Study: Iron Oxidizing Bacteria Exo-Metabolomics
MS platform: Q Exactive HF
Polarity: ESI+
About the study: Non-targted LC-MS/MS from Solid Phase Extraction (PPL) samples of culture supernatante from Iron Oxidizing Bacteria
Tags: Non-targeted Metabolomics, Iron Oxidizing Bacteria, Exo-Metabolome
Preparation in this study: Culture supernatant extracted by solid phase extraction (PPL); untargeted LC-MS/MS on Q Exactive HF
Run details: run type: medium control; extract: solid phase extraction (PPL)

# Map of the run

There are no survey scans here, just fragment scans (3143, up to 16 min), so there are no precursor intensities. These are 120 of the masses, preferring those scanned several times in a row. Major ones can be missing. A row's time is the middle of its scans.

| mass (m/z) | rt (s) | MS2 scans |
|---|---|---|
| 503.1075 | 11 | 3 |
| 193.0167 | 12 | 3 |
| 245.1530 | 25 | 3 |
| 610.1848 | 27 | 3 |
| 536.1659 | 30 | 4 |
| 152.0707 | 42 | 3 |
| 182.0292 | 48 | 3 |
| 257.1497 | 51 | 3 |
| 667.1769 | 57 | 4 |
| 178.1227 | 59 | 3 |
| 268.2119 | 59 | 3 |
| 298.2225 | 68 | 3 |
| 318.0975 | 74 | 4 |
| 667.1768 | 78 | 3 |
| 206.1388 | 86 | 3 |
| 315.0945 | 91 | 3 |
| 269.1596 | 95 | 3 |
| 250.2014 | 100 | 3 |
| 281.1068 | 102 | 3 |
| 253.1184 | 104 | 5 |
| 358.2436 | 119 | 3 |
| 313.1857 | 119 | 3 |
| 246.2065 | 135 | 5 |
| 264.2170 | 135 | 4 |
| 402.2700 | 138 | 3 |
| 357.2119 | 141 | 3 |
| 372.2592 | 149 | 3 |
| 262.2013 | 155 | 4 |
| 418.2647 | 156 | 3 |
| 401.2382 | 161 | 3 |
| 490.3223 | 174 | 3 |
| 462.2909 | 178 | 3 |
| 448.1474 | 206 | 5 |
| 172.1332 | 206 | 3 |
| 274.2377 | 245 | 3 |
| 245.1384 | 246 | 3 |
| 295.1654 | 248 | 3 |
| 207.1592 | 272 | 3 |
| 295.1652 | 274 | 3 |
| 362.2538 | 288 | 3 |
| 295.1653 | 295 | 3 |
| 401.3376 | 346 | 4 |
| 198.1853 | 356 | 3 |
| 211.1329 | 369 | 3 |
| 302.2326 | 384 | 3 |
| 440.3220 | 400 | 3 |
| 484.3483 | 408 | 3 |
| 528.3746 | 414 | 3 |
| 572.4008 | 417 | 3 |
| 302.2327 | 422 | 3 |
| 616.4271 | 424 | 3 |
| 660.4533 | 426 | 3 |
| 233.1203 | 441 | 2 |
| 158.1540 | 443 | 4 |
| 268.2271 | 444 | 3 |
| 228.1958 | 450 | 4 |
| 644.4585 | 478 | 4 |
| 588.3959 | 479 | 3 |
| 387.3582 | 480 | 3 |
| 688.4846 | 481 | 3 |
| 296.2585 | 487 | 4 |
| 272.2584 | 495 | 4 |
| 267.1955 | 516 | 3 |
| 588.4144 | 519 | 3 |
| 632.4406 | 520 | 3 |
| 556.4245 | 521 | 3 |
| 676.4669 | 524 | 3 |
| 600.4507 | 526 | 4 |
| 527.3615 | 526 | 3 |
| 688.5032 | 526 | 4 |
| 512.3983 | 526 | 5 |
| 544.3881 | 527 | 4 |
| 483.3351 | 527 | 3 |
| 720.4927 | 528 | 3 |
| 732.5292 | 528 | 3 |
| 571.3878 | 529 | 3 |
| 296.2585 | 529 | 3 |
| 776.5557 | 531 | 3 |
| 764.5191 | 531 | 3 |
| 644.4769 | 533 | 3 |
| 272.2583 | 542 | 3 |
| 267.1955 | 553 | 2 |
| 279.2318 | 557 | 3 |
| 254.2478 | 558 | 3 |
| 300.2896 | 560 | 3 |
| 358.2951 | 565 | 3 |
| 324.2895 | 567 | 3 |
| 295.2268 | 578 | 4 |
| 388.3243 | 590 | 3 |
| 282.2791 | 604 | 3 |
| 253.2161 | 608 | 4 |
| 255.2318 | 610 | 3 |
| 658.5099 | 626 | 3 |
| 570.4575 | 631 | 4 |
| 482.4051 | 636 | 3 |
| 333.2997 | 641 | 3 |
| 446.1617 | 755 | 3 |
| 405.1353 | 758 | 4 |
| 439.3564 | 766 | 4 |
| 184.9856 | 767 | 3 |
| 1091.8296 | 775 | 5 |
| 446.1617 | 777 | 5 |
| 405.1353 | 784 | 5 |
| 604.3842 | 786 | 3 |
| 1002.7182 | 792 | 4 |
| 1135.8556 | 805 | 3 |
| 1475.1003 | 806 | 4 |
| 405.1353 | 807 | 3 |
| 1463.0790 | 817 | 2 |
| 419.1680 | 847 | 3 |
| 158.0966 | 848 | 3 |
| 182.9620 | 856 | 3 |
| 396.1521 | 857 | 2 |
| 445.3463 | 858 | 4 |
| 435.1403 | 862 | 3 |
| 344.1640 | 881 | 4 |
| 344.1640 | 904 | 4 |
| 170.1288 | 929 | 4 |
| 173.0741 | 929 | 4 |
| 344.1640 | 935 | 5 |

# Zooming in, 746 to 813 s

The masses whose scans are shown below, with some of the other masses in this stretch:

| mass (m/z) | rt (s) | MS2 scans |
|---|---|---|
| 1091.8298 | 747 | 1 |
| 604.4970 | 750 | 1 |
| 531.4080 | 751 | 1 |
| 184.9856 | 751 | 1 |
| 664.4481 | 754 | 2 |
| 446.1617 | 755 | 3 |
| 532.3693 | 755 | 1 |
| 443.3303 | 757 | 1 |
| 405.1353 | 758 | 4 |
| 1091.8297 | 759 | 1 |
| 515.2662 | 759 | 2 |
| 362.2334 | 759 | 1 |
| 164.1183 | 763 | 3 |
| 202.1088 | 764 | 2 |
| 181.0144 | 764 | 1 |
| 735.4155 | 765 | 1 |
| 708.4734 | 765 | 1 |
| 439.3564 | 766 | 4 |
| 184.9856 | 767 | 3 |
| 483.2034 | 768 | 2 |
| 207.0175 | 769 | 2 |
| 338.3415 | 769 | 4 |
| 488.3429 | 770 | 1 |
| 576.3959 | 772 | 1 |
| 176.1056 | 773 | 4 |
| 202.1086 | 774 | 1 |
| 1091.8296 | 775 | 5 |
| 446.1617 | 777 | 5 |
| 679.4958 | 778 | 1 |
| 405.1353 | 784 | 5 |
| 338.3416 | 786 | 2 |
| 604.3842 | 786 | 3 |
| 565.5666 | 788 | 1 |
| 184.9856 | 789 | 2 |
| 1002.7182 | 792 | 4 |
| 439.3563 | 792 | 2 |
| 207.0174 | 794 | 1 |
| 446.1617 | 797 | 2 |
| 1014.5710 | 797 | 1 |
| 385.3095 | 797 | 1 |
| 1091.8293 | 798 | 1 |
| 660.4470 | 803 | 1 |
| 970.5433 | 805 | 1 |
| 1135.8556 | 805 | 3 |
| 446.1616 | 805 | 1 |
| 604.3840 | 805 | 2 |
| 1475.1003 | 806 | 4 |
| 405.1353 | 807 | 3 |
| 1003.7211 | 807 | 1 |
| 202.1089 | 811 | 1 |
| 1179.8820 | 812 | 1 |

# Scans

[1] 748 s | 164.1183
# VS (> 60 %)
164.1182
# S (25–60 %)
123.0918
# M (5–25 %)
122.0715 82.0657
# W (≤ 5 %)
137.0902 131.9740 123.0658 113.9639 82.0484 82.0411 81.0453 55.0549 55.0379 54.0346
Ion formula C9H14N3+; adduct and structure open.
Annotated peaks:
- 54.0346 = C3H4N+
- 55.0549 = C4H7+
- 81.0453 = C4H5N2+
- 82.0657 = C5H8N+
- 122.0715 = C6H8N3+
- 123.0918 = C7H11N2+
- 164.1182 = C9H14N3+ precursor

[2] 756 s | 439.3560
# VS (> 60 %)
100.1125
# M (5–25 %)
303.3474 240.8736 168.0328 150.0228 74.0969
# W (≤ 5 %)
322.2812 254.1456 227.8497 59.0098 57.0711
Fragments with one fitting formula: 100.1125 C6H14N+, 74.0969 C4H12N+.

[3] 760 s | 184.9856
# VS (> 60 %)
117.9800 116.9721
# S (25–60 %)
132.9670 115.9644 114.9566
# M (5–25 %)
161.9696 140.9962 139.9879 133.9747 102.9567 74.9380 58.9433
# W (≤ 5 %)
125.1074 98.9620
Reads as inorganic or metal-containing ion.

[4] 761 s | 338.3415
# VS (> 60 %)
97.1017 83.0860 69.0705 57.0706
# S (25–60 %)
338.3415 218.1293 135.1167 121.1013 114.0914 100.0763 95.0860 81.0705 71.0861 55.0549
Likely formula C22H43NO ([M+H]+, ion C22H44NO+). Likely class: Fatty Acyls.
Annotated peaks:
- 55.0549 = C4H7+
- 57.0706 = C4H9+
- 69.0705 = C5H9+
- 71.0861 = C5H11+
- 81.0705 = C6H9+
- 83.0860 = C6H11+
- 95.0860 = C7H11+
- 97.1017 = C7H13+
- 100.0763 = C5H10NO+
- 114.0914 = C6H12NO+
- 121.1013 = C9H13+
- 135.1167 = C10H15+
- 338.3415 = C22H44NO+ precursor

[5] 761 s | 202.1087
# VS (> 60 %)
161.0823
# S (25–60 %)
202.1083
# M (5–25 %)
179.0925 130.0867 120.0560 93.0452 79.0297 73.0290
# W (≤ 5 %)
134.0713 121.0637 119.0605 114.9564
Ion formula C10H12N5+; adduct and structure open. A better scan would help confirm this.
Annotated peaks:
- 79.0297 = C4H3N2+
- 93.0452 = C5H5N2+
- 120.0560 = C6H6N3+
- 161.0823 = C8H9N4+
- 202.1083 = C10H12N5+ precursor

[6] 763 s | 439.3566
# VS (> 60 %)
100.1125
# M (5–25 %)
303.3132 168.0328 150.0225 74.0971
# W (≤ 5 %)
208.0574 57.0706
Fragments with one fitting formula: 100.1125 C6H14N+, 74.0971 C4H12N+.

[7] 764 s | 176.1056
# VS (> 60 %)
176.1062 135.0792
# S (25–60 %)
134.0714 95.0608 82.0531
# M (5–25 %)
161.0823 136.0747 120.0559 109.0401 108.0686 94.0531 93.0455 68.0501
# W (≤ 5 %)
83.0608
Fragments with one fitting formula: 161.0823 C8H9N4+, 134.0714 C7H8N3+, 120.0559 C6H6N3+, 68.0501 C4H6N+.

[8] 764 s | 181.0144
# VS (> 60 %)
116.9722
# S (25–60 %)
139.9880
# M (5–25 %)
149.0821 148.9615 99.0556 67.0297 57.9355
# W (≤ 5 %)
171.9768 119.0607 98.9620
Reads as nickel adduct ion (NiC6H9N3+).

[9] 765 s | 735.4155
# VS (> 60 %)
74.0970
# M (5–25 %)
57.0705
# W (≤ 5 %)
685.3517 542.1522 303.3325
Fragments with one fitting formula: 74.0970 C4H12N+, 57.0705 C4H9+.

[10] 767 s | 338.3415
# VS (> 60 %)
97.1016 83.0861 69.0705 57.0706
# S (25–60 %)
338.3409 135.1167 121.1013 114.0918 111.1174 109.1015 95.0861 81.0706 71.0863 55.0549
Likely formula C22H43NO ([M+H]+, ion C22H44NO+). Likely class: Fatty Acyls.
Annotated peaks:
- 55.0549 = C4H7+
- 57.0706 = C4H9+
- 69.0705 = C5H9+
- 71.0863 = C5H11+
- 81.0706 = C6H9+
- 83.0861 = C6H11+
- 95.0861 = C7H11+
- 97.1016 = C7H13+
- 109.1015 = C8H13+
- 111.1174 = C8H15+
- 114.0918 = C6H12NO+
- 121.1013 = C9H13+
- 135.1167 = C10H15+
- 338.3409 = C22H44NO+ precursor

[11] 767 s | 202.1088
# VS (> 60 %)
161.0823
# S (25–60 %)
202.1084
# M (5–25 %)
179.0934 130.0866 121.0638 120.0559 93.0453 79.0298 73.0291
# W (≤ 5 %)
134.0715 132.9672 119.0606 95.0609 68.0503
Ion formula C10H12N5+; adduct and structure open. A better scan would help confirm this.
Annotated peaks:
- 79.0298 = C4H3N2+
- 93.0453 = C5H5N2+
- 120.0559 = C6H6N3+
- 134.0715 = C7H8N3+
- 161.0823 = C8H9N4+
- 202.1084 = C10H12N5+ precursor

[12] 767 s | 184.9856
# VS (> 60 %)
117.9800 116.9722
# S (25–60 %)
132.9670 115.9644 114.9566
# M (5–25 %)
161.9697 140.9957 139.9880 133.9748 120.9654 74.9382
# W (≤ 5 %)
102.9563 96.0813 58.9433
Reads as inorganic or metal-containing ion.

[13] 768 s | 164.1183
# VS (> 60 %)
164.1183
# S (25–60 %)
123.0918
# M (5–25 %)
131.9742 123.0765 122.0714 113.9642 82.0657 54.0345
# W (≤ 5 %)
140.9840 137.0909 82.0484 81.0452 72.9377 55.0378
Tentative composition C9H14N3+. The call may need more than this one scan.
Annotated peaks:
- 54.0345 = C3H4N+
- 81.0452 = C4H5N2+
- 82.0657 = C5H8N+
- 122.0714 = C6H8N3+
- 123.0918 = C7H11N2+
- 164.1183 = C9H14N3+ precursor

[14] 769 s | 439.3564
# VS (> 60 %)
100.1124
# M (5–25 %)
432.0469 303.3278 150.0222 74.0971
Fragments with one fitting formula: 100.1124 C6H14N+, 74.0971 C4H12N+.

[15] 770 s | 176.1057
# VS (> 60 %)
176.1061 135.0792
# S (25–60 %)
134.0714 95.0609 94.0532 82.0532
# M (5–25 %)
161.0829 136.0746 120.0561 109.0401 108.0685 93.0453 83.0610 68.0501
Fragments with one fitting formula: 161.0829 C8H9N4+, 134.0714 C7H8N3+, 120.0561 C6H6N3+, 68.0501 C4H6N+.

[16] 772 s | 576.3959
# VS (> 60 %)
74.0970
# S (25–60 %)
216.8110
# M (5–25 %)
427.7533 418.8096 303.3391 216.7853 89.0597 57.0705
Fragments with one fitting formula: 89.0597 C4H9O2+, 74.0970 C4H12N+, 57.0705 C4H9+.

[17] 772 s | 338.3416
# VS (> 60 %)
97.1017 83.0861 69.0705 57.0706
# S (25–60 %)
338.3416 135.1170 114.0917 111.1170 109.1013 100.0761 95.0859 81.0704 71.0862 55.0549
Likely formula C22H43NO ([M+H]+, ion C22H44NO+). Likely class: Fatty Acyls.
Annotated peaks:
- 55.0549 = C4H7+
- 57.0706 = C4H9+
- 69.0705 = C5H9+
- 71.0862 = C5H11+
- 81.0704 = C6H9+
- 83.0861 = C6H11+
- 95.0859 = C7H11+
- 97.1017 = C7H13+
- 100.0761 = C5H10NO+
- 109.1013 = C8H13+
- 111.1170 = C8H15+
- 114.0917 = C6H12NO+
- 135.1170 = C10H15+
- 338.3416 = C22H44NO+ precursor

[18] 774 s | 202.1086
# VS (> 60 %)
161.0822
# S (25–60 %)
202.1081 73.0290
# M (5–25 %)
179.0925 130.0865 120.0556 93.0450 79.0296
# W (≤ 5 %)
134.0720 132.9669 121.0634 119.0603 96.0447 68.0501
Ion formula C10H12N5+; adduct and structure open. A better scan would help confirm this.
Annotated peaks:
- 79.0296 = C4H3N2+
- 93.0450 = C5H5N2+
- 120.0556 = C6H6N3+
- 161.0822 = C8H9N4+
- 202.1081 = C10H12N5+ precursor

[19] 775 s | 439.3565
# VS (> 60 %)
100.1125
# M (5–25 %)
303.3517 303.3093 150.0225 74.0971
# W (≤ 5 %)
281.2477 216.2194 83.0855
Fragments with one fitting formula: 100.1125 C6H14N+, 74.0971 C4H12N+.

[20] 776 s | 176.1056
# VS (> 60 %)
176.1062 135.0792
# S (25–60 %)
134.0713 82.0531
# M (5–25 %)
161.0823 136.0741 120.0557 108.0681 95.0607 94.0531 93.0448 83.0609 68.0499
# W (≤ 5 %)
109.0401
Fragments with one fitting formula: 161.0823 C8H9N4+, 134.0713 C7H8N3+, 120.0557 C6H6N3+, 68.0499 C4H6N+.

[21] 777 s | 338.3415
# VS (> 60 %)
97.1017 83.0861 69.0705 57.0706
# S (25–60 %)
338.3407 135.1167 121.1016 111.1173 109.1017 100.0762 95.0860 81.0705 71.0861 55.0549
Likely formula C22H43NO ([M+H]+, ion C22H44NO+). Likely class: Fatty Acyls.
Annotated peaks:
- 55.0549 = C4H7+
- 57.0706 = C4H9+
- 69.0705 = C5H9+
- 71.0861 = C5H11+
- 81.0705 = C6H9+
- 83.0861 = C6H11+
- 95.0860 = C7H11+
- 97.1017 = C7H13+
- 100.0762 = C5H10NO+
- 109.1017 = C8H13+
- 111.1173 = C8H15+
- 121.1016 = C9H13+
- 135.1167 = C10H15+
- 338.3407 = C22H44NO+ precursor

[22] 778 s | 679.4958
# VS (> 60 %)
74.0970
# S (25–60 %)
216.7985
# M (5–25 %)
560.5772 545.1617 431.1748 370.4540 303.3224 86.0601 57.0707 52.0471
Fragments with one fitting formula: 86.0601 C4H8NO+, 74.0970 C4H12N+.

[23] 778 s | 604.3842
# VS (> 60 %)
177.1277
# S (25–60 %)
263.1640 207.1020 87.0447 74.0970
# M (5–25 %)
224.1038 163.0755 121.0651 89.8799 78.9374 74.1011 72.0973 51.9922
Ion formula C34H54NO8+; adduct and structure open. Likely class: Benzene and substituted derivatives.
Annotated peaks:
- 87.0447 = C4H7O2+
- 121.0651 = C8H9O+
- 163.0755 = C10H11O2+
- 177.1277 = C12H17O+
- 207.1020 = C12H15O3+

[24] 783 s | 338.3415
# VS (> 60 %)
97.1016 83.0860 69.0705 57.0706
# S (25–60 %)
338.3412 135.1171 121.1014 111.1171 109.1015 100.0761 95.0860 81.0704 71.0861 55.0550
Likely formula C22H43NO ([M+H]+, ion C22H44NO+). Likely class: Fatty Acyls.
Annotated peaks:
- 55.0550 = C4H7+
- 57.0706 = C4H9+
- 69.0705 = C5H9+
- 71.0861 = C5H11+
- 81.0704 = C6H9+
- 83.0860 = C6H11+
- 95.0860 = C7H11+
- 97.1016 = C7H13+
- 100.0761 = C5H10NO+
- 109.1015 = C8H13+
- 111.1171 = C8H15+
- 121.1014 = C9H13+
- 135.1171 = C10H15+
- 338.3412 = C22H44NO+ precursor

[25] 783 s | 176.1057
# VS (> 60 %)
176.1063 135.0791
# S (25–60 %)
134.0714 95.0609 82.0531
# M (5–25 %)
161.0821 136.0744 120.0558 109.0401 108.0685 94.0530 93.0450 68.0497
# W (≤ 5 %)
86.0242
Fragments with one fitting formula: 134.0714 C7H8N3+, 120.0558 C6H6N3+, 68.0497 C4H6N+.

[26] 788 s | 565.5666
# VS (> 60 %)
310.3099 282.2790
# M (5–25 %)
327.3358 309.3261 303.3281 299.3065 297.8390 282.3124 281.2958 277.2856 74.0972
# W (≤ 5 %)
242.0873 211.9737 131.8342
Tentative composition C36H73N2O2+. The call may need more than this one scan.

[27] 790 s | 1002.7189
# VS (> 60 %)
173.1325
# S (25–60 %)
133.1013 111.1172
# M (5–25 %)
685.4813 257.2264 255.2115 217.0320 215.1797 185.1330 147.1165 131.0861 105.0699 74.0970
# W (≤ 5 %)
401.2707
Fragments with one fitting formula: 133.1013 C10H13+, 131.0861 C10H11+, 111.1172 C8H15+, 105.0699 C8H9+, 74.0970 C4H12N+.

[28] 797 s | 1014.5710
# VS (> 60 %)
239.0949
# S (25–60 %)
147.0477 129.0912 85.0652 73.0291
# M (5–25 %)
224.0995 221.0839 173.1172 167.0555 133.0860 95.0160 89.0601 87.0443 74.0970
Fragments with one fitting formula: 133.0860 C6H13O3+, 129.0912 C7H13O2+, 89.0601 C4H9O2+, 87.0443 C4H7O2+, 85.0652 C5H9O+, 74.0970 C4H12N+, 73.0291 C3H5O2+. Often a marker: 89.0601 (polyethylene glycol unit); isomers are possible.

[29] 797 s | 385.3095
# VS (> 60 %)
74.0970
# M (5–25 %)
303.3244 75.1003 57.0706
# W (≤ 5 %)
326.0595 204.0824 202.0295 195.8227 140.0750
Fragments with one fitting formula: 74.0970 C4H12N+, 57.0706 C4H9+.

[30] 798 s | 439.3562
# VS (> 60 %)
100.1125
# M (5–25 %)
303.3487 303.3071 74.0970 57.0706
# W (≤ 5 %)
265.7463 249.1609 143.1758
Fragments with one fitting formula: 100.1125 C6H14N+, 74.0970 C4H12N+.

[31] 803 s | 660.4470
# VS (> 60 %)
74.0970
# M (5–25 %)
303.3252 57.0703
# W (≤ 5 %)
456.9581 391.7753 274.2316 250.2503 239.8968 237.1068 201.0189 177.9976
Fragments with one fitting formula: 74.0970 C4H12N+, 57.0703 C4H9+.

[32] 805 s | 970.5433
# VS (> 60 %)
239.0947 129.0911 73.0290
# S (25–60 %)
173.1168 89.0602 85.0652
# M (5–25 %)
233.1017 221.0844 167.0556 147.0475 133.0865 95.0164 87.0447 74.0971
Fragments with one fitting formula: 133.0865 C6H13O3+, 129.0911 C7H13O2+, 89.0602 C4H9O2+, 87.0447 C4H7O2+, 85.0652 C5H9O+, 74.0971 C4H12N+, 73.0290 C3H5O2+. Often a marker: 89.0602 (polyethylene glycol unit); isomers are possible.

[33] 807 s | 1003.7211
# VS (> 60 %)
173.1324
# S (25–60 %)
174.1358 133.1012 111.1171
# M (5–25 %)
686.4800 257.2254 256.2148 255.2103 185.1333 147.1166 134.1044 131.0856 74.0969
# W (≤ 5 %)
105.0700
Fragments with one fitting formula: 133.1012 C10H13+, 131.0856 C10H11+, 111.1171 C8H15+, 74.0969 C4H12N+.

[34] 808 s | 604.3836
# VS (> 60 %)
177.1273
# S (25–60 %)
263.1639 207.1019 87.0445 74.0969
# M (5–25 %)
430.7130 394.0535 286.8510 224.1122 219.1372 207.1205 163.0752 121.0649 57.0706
Ion formula C34H54NO8+; adduct and structure open.
Annotated peaks:
- 57.0706 = C4H9+
- 87.0445 = C4H7O2+
- 121.0649 = C8H9O+
- 163.0752 = C10H11O2+
- 177.1273 = C12H17O+
- 207.1019 = C12H15O3+

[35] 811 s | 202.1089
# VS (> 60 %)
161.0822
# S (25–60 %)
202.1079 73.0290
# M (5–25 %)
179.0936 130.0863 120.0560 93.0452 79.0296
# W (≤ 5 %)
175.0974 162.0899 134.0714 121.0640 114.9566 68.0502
Ion formula C10H12N5+; adduct and structure open. Another ion of the same compound would help confirm this.
Annotated peaks:
- 79.0296 = C4H3N2+
- 93.0452 = C5H5N2+
- 120.0560 = C6H6N3+
- 134.0714 = C7H8N3+
- 161.0822 = C8H9N4+
- 202.1079 = C10H12N5+ precursor

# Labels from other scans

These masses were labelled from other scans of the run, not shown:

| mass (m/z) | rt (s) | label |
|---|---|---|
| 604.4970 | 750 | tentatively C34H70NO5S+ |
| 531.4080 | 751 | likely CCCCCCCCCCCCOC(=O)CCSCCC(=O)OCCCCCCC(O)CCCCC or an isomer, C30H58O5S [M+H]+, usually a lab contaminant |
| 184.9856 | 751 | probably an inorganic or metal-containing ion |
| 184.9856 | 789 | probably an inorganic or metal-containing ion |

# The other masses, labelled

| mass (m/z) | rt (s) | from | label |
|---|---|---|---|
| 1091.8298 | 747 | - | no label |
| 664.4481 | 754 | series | likely a PEG-type polymer or detergent, in a series 44.026 Da apart in neutral mass |
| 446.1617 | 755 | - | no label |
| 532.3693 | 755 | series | likely a PEG-type polymer or detergent, in a series 44.026 Da apart in neutral mass |
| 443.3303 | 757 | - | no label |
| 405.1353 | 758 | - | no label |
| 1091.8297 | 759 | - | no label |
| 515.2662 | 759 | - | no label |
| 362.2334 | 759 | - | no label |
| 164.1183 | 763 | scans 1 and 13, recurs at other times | C9H14N3+ (perhaps background, or a peak's tail) |
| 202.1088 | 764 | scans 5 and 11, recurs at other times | probably C10H12N5+ (perhaps background, or a peak's tail) |
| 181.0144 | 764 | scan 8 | probably a nickel adduct ion |
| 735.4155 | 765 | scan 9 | no label |
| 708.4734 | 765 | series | likely a PEG-type polymer or detergent, in a series 44.026 Da apart in neutral mass |
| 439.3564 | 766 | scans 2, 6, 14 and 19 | no label |
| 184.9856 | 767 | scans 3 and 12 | probably an inorganic or metal-containing ion |
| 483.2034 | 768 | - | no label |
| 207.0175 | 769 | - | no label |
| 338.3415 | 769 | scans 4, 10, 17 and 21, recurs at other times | probably C22H43NO [M+H]+ (perhaps background, or a peak's tail) |
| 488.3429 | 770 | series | likely a PEG-type polymer or detergent, in a series 44.026 Da apart in neutral mass |
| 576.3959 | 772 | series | likely a PEG-type polymer or detergent, in a series 44.026 Da apart in neutral mass |
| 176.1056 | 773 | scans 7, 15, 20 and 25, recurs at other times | no label (perhaps background, or a peak's tail) |
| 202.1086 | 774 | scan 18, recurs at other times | probably C10H12N5+ (perhaps background, or a peak's tail) |
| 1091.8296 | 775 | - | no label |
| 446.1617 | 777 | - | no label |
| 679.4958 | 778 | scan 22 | no label |
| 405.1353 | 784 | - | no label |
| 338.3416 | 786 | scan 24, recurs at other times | probably C22H43NO [M+H]+ (perhaps background, or a peak's tail) |
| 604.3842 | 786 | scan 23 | C34H54NO8+ |
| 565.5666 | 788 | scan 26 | tentatively C36H73N2O2+ |
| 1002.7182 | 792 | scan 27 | no label |
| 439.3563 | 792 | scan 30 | no label |
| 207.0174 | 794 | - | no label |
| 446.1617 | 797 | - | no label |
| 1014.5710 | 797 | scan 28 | no label |
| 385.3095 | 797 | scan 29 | no label |
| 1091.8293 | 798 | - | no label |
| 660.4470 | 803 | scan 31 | no label |
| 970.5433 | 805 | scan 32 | no label |
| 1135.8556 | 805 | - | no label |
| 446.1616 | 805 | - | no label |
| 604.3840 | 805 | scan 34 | C34H54NO8+ |
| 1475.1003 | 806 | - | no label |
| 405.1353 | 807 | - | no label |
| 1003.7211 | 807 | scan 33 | no label |
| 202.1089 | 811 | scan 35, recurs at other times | probably C10H12N5+ (perhaps background, or a peak's tail) |
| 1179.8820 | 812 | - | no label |